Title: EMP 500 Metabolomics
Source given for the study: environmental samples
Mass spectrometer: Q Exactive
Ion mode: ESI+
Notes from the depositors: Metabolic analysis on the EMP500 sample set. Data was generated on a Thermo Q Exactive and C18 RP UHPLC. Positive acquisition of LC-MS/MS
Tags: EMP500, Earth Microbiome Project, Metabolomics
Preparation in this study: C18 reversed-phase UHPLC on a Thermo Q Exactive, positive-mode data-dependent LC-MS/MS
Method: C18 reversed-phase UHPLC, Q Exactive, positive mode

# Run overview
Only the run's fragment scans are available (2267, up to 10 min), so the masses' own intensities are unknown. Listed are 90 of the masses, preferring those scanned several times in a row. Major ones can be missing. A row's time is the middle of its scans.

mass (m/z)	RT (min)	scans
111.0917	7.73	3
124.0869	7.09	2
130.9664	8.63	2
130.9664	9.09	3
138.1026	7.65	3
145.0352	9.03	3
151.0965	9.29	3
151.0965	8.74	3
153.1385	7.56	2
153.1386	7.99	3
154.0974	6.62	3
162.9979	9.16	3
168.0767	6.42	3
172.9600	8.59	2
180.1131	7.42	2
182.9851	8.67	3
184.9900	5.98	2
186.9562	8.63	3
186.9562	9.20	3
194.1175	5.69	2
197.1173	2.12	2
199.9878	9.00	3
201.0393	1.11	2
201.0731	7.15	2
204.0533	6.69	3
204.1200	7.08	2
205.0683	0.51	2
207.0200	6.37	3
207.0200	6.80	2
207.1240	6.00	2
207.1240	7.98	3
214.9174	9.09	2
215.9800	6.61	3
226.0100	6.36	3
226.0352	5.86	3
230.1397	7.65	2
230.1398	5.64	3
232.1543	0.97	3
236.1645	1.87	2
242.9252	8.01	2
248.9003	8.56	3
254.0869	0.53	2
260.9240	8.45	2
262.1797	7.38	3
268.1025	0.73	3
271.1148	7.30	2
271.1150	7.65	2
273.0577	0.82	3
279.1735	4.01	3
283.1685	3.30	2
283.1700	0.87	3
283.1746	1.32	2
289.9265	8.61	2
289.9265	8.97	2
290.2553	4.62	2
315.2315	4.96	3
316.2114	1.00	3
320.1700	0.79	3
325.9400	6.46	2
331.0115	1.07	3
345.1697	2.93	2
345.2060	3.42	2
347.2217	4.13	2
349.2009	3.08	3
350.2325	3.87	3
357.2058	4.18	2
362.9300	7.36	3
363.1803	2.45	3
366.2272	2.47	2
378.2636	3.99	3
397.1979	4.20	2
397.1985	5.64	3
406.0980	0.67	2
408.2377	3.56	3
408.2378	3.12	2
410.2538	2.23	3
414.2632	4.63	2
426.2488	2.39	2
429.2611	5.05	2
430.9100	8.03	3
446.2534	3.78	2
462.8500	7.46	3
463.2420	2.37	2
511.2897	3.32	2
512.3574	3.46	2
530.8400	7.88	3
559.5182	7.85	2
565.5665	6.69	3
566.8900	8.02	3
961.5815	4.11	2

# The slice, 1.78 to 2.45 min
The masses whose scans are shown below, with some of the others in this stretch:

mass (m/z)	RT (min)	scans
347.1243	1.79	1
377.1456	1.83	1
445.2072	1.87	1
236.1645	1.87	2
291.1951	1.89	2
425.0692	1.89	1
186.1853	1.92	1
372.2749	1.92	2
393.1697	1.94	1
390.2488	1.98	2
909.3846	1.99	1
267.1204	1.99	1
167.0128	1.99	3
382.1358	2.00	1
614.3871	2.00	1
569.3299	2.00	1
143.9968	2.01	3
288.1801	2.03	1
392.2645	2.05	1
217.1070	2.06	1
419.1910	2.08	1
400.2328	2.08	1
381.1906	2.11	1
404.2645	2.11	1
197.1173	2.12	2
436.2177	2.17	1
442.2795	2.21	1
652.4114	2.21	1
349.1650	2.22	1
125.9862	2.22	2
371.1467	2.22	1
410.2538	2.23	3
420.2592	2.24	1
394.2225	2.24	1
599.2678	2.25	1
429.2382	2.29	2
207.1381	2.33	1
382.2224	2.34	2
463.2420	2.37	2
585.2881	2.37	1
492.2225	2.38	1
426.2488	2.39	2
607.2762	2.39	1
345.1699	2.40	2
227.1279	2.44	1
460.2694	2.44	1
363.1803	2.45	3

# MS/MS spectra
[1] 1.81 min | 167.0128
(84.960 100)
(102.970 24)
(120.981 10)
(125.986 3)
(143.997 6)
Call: Likely inorganic or metal-containing ion.

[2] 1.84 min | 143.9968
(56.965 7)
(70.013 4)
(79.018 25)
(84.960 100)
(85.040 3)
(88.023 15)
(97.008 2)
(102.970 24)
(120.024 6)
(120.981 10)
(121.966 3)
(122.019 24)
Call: Likely inorganic or metal-containing ion. This scan alone may not settle the call.

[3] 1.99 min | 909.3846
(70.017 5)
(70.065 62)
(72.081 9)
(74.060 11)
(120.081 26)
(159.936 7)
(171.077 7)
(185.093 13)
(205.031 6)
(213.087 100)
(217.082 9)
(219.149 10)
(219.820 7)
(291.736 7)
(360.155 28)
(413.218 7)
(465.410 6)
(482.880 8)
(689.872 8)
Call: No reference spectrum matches. Formula: undetermined. By mass alone: 120.081 C8H10N+, 74.060 C3H8NO+, 72.081 C4H10N+, 70.065 C4H8N+.

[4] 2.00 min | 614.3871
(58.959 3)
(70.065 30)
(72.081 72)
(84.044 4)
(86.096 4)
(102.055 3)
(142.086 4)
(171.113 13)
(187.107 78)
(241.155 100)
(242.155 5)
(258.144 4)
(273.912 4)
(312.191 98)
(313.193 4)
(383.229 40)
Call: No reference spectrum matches. Formula: undetermined. By mass alone: 72.081 C4H10N+, 70.065 C4H8N+.

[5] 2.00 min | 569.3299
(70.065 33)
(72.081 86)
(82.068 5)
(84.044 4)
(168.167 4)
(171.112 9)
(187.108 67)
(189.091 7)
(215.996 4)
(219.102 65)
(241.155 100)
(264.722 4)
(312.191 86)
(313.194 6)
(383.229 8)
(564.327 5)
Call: Ion formula probably C26H45N6O8+. This ion alone may not settle the call.
Peak formulas, by exact mass: 70.065 C4H8N+ | 72.081 C4H10N+ | 171.112 C8H15N2O2+ | 187.108 C8H15N2O3+ | 189.091 C12H13O2+ | 219.102 C13H15O3+ | 241.155 C12H21N2O3+ | 312.191 C15H26N3O4+ | 383.229 C18H31N4O5+ loss of C8H14N2O3

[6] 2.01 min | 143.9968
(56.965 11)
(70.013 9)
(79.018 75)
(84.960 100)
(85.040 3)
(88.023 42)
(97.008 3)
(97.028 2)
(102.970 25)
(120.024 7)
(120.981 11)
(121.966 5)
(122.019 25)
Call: Likely inorganic or metal-containing ion. This scan alone may not settle the call.

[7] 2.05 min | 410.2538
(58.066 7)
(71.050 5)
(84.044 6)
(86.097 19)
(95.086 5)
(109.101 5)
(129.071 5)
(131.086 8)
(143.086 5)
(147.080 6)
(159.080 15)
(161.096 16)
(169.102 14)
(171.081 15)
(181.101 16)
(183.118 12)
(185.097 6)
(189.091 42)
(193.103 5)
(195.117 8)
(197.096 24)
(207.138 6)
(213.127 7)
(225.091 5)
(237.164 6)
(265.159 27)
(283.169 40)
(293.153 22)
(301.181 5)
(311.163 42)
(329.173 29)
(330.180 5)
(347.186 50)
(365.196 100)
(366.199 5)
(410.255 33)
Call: Ion formula probably C22H36NO6+. This scan alone may not settle the call.
Peak formulas, by exact mass: 58.066 C3H8N+ | 71.050 C4H7O+ | 84.044 C4H6NO+ | 86.097 C5H12N+ | 95.086 C7H11+ | 109.101 C8H13+ | 129.071 C10H9+ | 131.086 C10H11+ | 143.086 C11H11+ | 147.080 C10H11O+ | 159.080 C11H11O+ | 161.096 C11H13O+ | 169.102 C13H13+ | 171.081 C12H11O+ | 181.101 C14H13+ | 183.118 C14H15+ | 185.097 C13H13O+ | 189.091 C12H13O2+ | 195.117 C15H15+ | 197.096 C14H13O+ | 207.138 C13H19O2+ | 213.127 C15H17O+ | 225.091 C15H13O2+ | 265.159 C19H21O+ | 283.169 C19H23O2+ | 293.153 C20H21O2+ | 301.181 C19H25O3+ | 311.163 C20H23O3+ | 329.173 C20H25O4+ | 347.186 C20H27O5+ | 365.196 C20H29O6+ loss of C2H7N | 410.255 C22H36NO6+ precursor

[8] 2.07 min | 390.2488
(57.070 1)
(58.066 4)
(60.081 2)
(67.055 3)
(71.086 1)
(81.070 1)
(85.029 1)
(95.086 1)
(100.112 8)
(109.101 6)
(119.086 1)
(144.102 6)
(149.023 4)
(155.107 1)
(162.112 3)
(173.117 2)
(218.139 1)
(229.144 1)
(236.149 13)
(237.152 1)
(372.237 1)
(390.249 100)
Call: Ion formula probably C19H36NO7+. This spectrum alone may not be enough to confirm it.
Peak formulas, by exact mass: 57.070 C4H9+ | 58.066 C3H8N+ | 60.081 C3H10N+ | 67.055 C5H7+ | 71.086 C5H11+ | 81.070 C6H9+ | 85.029 C4H5O2+ | 95.086 C7H11+ | 100.112 C6H14N+ | 109.101 C8H13+ | 119.086 C9H11+ | 144.102 C7H14NO2+ | 149.023 C8H5O3+ | 155.107 C9H15O2+ | 162.112 C7H16NO3+ | 173.117 C9H17O3+ | 218.139 C10H20NO4+ loss of C9H16O3 | 229.144 C12H21O4+ loss of C7H15NO3 | 236.149 C10H22NO5+ loss of C9H14O2 | 372.237 C19H34NO6+ loss of H2O | 390.249 C19H36NO7+ precursor

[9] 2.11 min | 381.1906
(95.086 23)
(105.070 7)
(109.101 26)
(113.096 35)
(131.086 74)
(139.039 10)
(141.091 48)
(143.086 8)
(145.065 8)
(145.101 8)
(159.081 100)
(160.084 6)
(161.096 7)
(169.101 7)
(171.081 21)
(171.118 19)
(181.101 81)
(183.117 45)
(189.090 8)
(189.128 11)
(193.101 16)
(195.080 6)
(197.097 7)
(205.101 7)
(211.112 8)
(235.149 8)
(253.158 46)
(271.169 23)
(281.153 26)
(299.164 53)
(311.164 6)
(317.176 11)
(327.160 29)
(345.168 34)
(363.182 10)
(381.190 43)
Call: C20H29O7+; most likely C20H28O7 as [M+H]+. No structure assigned.
Peak formulas, by exact mass: 95.086 C7H11+ | 105.070 C8H9+ | 109.101 C8H13+ | 113.096 C7H13O+ | 131.086 C10H11+ | 139.039 C7H7O3+ | 141.091 C8H13O2+ | 143.086 C11H11+ | 145.065 C10H9O+ | 145.101 C11H13+ | 159.081 C11H11O+ | 161.096 C11H13O+ | 169.101 C13H13+ | 171.081 C12H11O+ | 171.118 C13H15+ | 181.101 C14H13+ | 183.117 C14H15+ loss of C6H14O7 | 189.090 C12H13O2+ loss of C8H16O5 | 189.128 C13H17O+ loss of C7H12O6 | 193.101 C15H13+ | 195.080 C14H11O+ | 197.097 C14H13O+ | 205.101 C16H13+ | 235.149 C18H19+ | 253.158 C18H21O+ | 271.169 C18H23O2+ loss of C2H6O5 | 281.153 C19H21O2+ | 299.164 C19H23O3+ | 317.176 C19H25O4+ loss of CH2O2 + H2O | 327.160 C20H23O4+ loss of 3 H2O | 345.168 C20H25O5+ loss of 2 H2O | 363.182 C20H27O6+ loss of H2O | 381.190 C20H29O7+ precursor

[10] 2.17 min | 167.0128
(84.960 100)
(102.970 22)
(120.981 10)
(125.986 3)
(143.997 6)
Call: Likely inorganic or metal-containing ion.

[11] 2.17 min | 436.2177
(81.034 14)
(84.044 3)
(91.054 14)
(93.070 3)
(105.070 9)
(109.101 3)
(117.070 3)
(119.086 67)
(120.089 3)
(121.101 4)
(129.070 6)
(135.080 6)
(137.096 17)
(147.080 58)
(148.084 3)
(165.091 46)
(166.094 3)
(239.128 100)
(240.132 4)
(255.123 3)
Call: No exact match. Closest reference: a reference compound, CC1=C(COC2OC(CO)C(O)C(O)C2O)C(C(CO)C(=O)O)CC1 ([M+NH4]+ 380.1915), shifted by +56.0262 (+C3H4O). Likely C19H30O10, observed as [M+NH4]+. The formula is firmer than the structure.
Peak formulas, by exact mass: 91.054 C7H7+ | 93.070 C7H9+ | 105.070 C8H9+ | 109.101 C8H13+ | 117.070 C9H9+ | 119.086 C9H11+ | 121.101 C9H13+ | 135.080 C9H11O+ | 137.096 C9H13O+ | 147.080 C10H11O+ | 165.091 C10H13O2+ | 239.128 C13H19O4+ loss of C6H15NO6

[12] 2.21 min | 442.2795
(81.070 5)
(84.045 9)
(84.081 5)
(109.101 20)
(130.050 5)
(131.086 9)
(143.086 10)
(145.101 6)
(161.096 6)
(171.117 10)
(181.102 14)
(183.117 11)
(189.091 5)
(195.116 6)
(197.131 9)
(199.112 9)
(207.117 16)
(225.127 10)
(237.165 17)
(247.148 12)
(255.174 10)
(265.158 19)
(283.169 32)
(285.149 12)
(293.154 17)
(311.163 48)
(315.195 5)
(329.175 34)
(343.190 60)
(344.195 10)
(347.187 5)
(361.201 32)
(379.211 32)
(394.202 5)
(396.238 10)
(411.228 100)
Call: C23H40NO7+; most likely C23H36O7 as [M+NH4]+. No structure assigned.
Peak formulas, by exact mass: 81.070 C6H9+ | 109.101 C8H13+ | 131.086 C10H11+ | 143.086 C11H11+ | 145.101 C11H13+ | 161.096 C11H13O+ | 171.117 C13H15+ | 181.102 C14H13+ | 183.117 C14H15+ | 189.091 C12H13O2+ | 195.116 C15H15+ | 199.112 C14H15O+ | 207.117 C16H15+ | 225.127 C16H17O+ | 237.165 C18H21+ | 311.163 C20H23O3+ | 315.195 C20H27O3+ | 329.175 C20H25O4+ | 343.190 C21H27O4+ | 347.187 C20H27O5+ | 361.201 C21H29O5+ | 379.211 C21H31O6+ | 396.238 C21H34NO6+ loss of C2H6O

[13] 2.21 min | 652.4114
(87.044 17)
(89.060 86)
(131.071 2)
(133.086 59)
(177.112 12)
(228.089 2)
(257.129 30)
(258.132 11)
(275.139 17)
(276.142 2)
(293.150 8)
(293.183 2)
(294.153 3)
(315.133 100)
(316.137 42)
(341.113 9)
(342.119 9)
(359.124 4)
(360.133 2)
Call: Ion formula probably C28H62NO15+. Class: Organooxygen compounds.
Peak formulas, by exact mass: 87.044 C4H7O2+ | 89.060 C4H9O2+ | 133.086 C6H13O3+ | 177.112 C8H17O4+ | 315.133 C14H21NO7+• | 342.119 C15H20NO8+

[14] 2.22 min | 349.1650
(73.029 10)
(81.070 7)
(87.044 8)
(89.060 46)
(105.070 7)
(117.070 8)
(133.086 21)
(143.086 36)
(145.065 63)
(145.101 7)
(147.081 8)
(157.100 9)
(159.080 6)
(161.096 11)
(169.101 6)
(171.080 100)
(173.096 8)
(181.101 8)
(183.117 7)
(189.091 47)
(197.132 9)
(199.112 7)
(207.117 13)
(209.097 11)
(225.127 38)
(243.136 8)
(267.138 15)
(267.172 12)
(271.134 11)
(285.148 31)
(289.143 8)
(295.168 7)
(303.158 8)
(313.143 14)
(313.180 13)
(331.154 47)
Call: Composition C19H25O6+; not identified further.
Peak formulas, by exact mass: 73.029 C3H5O2+ | 81.070 C6H9+ | 87.044 C4H7O2+ | 89.060 C4H9O2+ | 105.070 C8H9+ | 117.070 C9H9+ | 133.086 C6H13O3+ | 143.086 C11H11+ | 145.065 C10H9O+ | 145.101 C11H13+ | 147.081 C10H11O+ | 157.100 C12H13+ loss of C7H12O6 | 159.080 C11H11O+ loss of C8H14O5 | 161.096 C11H13O+ loss of C8H12O5 | 169.101 C13H13+ loss of C6H12O6 | 171.080 C12H11O+ loss of C7H14O5 | 173.096 C12H13O+ loss of C7H12O5 | 181.101 C14H13+ loss of C5H12O6 | 183.117 C14H15+ loss of C5H10O6 | 189.091 C12H13O2+ loss of C7H12O4 | 197.132 C15H17+ loss of C4H8O6 | 199.112 C14H15O+ loss of C5H10O5 | 207.117 C16H15+ | 225.127 C16H17O+ loss of C3H8O5 | 267.138 C18H19O2+ | 271.134 C17H19O3+ loss of C2H6O3 | 285.148 C18H21O3+ loss of CH2O2 + H2O | 289.143 C17H21O4+ loss of C2H4O2 | 303.158 C18H23O4+ loss of CH2O2 | 313.143 C19H21O4+ loss of 2 H2O | 331.154 C19H23O5+ loss of H2O

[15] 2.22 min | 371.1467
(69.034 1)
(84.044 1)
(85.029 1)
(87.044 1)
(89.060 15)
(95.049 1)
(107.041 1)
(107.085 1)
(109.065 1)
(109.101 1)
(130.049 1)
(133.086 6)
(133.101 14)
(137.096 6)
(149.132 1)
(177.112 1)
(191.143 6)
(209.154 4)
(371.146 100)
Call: Ion formula probably C21H23O6+. This scan alone may not settle the call.
Peak formulas, by exact mass: 69.034 C4H5O+ | 85.029 C4H5O2+ | 87.044 C4H7O2+ | 95.049 C6H7O+ | 107.085 C8H11+ | 109.065 C7H9O+ | 109.101 C8H13+ | 133.101 C10H13+ | 137.096 C9H13O+ | 149.132 C11H17+ | 191.143 C13H19O+ loss of C8H4O5 | 371.146 C21H23O6+ precursor
Chance of each structure for C21H24O7 [M+H-H2O]+: Simulanol, COc1cc(C2Oc3c(OC)cc(C=CCO)cc3C2CO)cc(OC)c1O 0.14 | not listed 0.86

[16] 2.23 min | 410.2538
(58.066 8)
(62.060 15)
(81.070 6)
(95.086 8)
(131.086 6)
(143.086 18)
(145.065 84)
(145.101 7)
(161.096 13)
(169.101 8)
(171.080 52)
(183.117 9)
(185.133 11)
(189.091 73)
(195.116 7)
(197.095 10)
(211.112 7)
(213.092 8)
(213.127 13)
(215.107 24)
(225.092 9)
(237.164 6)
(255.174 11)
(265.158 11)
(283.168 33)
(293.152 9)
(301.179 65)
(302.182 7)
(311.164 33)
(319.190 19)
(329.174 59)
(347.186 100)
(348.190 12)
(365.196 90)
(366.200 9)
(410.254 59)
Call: Ion formula probably C22H36NO6+. This scan alone may not settle the call.
Peak formulas, by exact mass: 58.066 C3H8N+ | 62.060 C2H8NO+ | 81.070 C6H9+ | 95.086 C7H11+ | 131.086 C10H11+ | 143.086 C11H11+ | 145.065 C10H9O+ | 145.101 C11H13+ | 161.096 C11H13O+ | 169.101 C13H13+ | 171.080 C12H11O+ | 183.117 C14H15+ | 185.133 C14H17+ | 189.091 C12H13O2+ | 195.116 C15H15+ | 197.095 C14H13O+ | 211.112 C15H15O+ | 213.092 C14H13O2+ | 213.127 C15H17O+ | 215.107 C14H15O2+ | 225.092 C15H13O2+ | 265.158 C19H21O+ | 283.168 C19H23O2+ | 293.152 C20H21O2+ | 301.179 C19H25O3+ | 311.164 C20H23O3+ | 319.190 C19H27O4+ loss of C3H9NO2 | 329.174 C20H25O4+ | 347.186 C20H27O5+ | 365.196 C20H29O6+ loss of C2H7N | 410.254 C22H36NO6+ precursor

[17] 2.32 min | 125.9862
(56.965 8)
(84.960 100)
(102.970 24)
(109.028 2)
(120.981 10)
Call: Likely calcium adduct ion: CaC3H4NO2+.

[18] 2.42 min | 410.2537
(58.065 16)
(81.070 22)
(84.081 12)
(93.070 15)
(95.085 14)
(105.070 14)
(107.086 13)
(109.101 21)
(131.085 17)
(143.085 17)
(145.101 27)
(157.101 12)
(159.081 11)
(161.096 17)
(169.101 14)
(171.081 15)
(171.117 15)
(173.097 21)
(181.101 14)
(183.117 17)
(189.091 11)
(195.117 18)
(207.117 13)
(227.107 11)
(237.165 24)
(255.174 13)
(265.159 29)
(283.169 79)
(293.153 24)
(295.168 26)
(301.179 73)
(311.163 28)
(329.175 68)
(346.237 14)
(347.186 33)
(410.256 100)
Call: C22H36NO6+; most likely C22H35NO6 as [M+H]+. No structure assigned.
Peak formulas, by exact mass: 58.065 C3H8N+ | 81.070 C6H9+ | 84.081 C5H10N+ | 93.070 C7H9+ | 95.085 C7H11+ | 105.070 C8H9+ | 107.086 C8H11+ | 109.101 C8H13+ | 131.085 C10H11+ | 143.085 C11H11+ | 145.101 C11H13+ | 157.101 C12H13+ | 159.081 C11H11O+ | 161.096 C11H13O+ | 169.101 C13H13+ | 171.081 C12H11O+ | 171.117 C13H15+ | 173.097 C12H13O+ | 181.101 C14H13+ | 183.117 C14H15+ | 189.091 C12H13O2+ | 195.117 C15H15+ | 207.117 C16H15+ | 265.159 C19H21O+ | 283.169 C19H23O2+ | 293.153 C20H21O2+ | 295.168 C20H23O2+ | 301.179 C19H25O3+ | 311.163 C20H23O3+ | 329.175 C20H25O4+ | 346.237 C21H32NO3+ loss of CH2O2 + H2O | 347.186 C20H27O5+ | 410.256 C22H36NO6+ precursor

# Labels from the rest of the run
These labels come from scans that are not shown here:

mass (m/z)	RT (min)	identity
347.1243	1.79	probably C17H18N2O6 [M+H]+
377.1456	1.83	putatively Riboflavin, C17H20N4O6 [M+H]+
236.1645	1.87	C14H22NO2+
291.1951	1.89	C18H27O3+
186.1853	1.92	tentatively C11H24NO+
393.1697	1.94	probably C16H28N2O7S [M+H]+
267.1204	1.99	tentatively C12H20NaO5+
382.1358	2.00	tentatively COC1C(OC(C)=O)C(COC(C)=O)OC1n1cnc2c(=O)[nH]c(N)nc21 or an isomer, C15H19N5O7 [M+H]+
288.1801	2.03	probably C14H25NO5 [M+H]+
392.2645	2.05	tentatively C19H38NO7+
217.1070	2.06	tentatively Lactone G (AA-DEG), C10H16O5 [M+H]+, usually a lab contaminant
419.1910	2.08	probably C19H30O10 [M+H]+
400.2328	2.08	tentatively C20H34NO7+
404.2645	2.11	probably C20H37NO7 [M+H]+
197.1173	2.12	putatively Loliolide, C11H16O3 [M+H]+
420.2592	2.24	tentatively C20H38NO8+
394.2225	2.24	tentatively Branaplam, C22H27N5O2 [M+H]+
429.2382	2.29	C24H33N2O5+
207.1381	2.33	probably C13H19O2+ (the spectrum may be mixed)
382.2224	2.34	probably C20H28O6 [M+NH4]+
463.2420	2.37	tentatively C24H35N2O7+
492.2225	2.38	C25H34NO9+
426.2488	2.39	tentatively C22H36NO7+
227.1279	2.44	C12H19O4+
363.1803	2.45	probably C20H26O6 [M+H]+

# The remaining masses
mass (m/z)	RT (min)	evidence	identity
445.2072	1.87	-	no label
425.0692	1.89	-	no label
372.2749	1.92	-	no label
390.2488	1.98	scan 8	tentatively C19H36NO7+
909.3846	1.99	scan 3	no label
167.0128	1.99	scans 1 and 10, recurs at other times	probably an inorganic or metal-containing ion (perhaps background, or a peak's tail)
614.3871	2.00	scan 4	no label
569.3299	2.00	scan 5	tentatively C26H45N6O8+
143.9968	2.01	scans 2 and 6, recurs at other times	probably an inorganic or metal-containing ion (perhaps background, or a peak's tail)
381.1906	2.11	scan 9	probably C20H28O7 [M+H]+
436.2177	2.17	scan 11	probably C19H30O10 [M+NH4]+
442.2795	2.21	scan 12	probably C23H36O7 [M+NH4]+
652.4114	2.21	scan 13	tentatively C28H62NO15+
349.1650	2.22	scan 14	C19H25O6+
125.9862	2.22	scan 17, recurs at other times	probably a calcium adduct ion (perhaps background, or a peak's tail)
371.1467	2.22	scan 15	tentatively C21H23O6+
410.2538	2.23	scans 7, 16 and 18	probably C22H35NO6 [M+H]+
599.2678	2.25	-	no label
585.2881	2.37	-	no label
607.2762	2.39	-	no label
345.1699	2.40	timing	probably [M+H-H2O]+ of the molecule that gives 363.1803 (C20H26O6)
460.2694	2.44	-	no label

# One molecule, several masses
- At 2.45 min, 2 masses probably come from one molecule, C20H26O6: 363.1803 [M+H]+ and 345.1699 [M+H-H2O]+.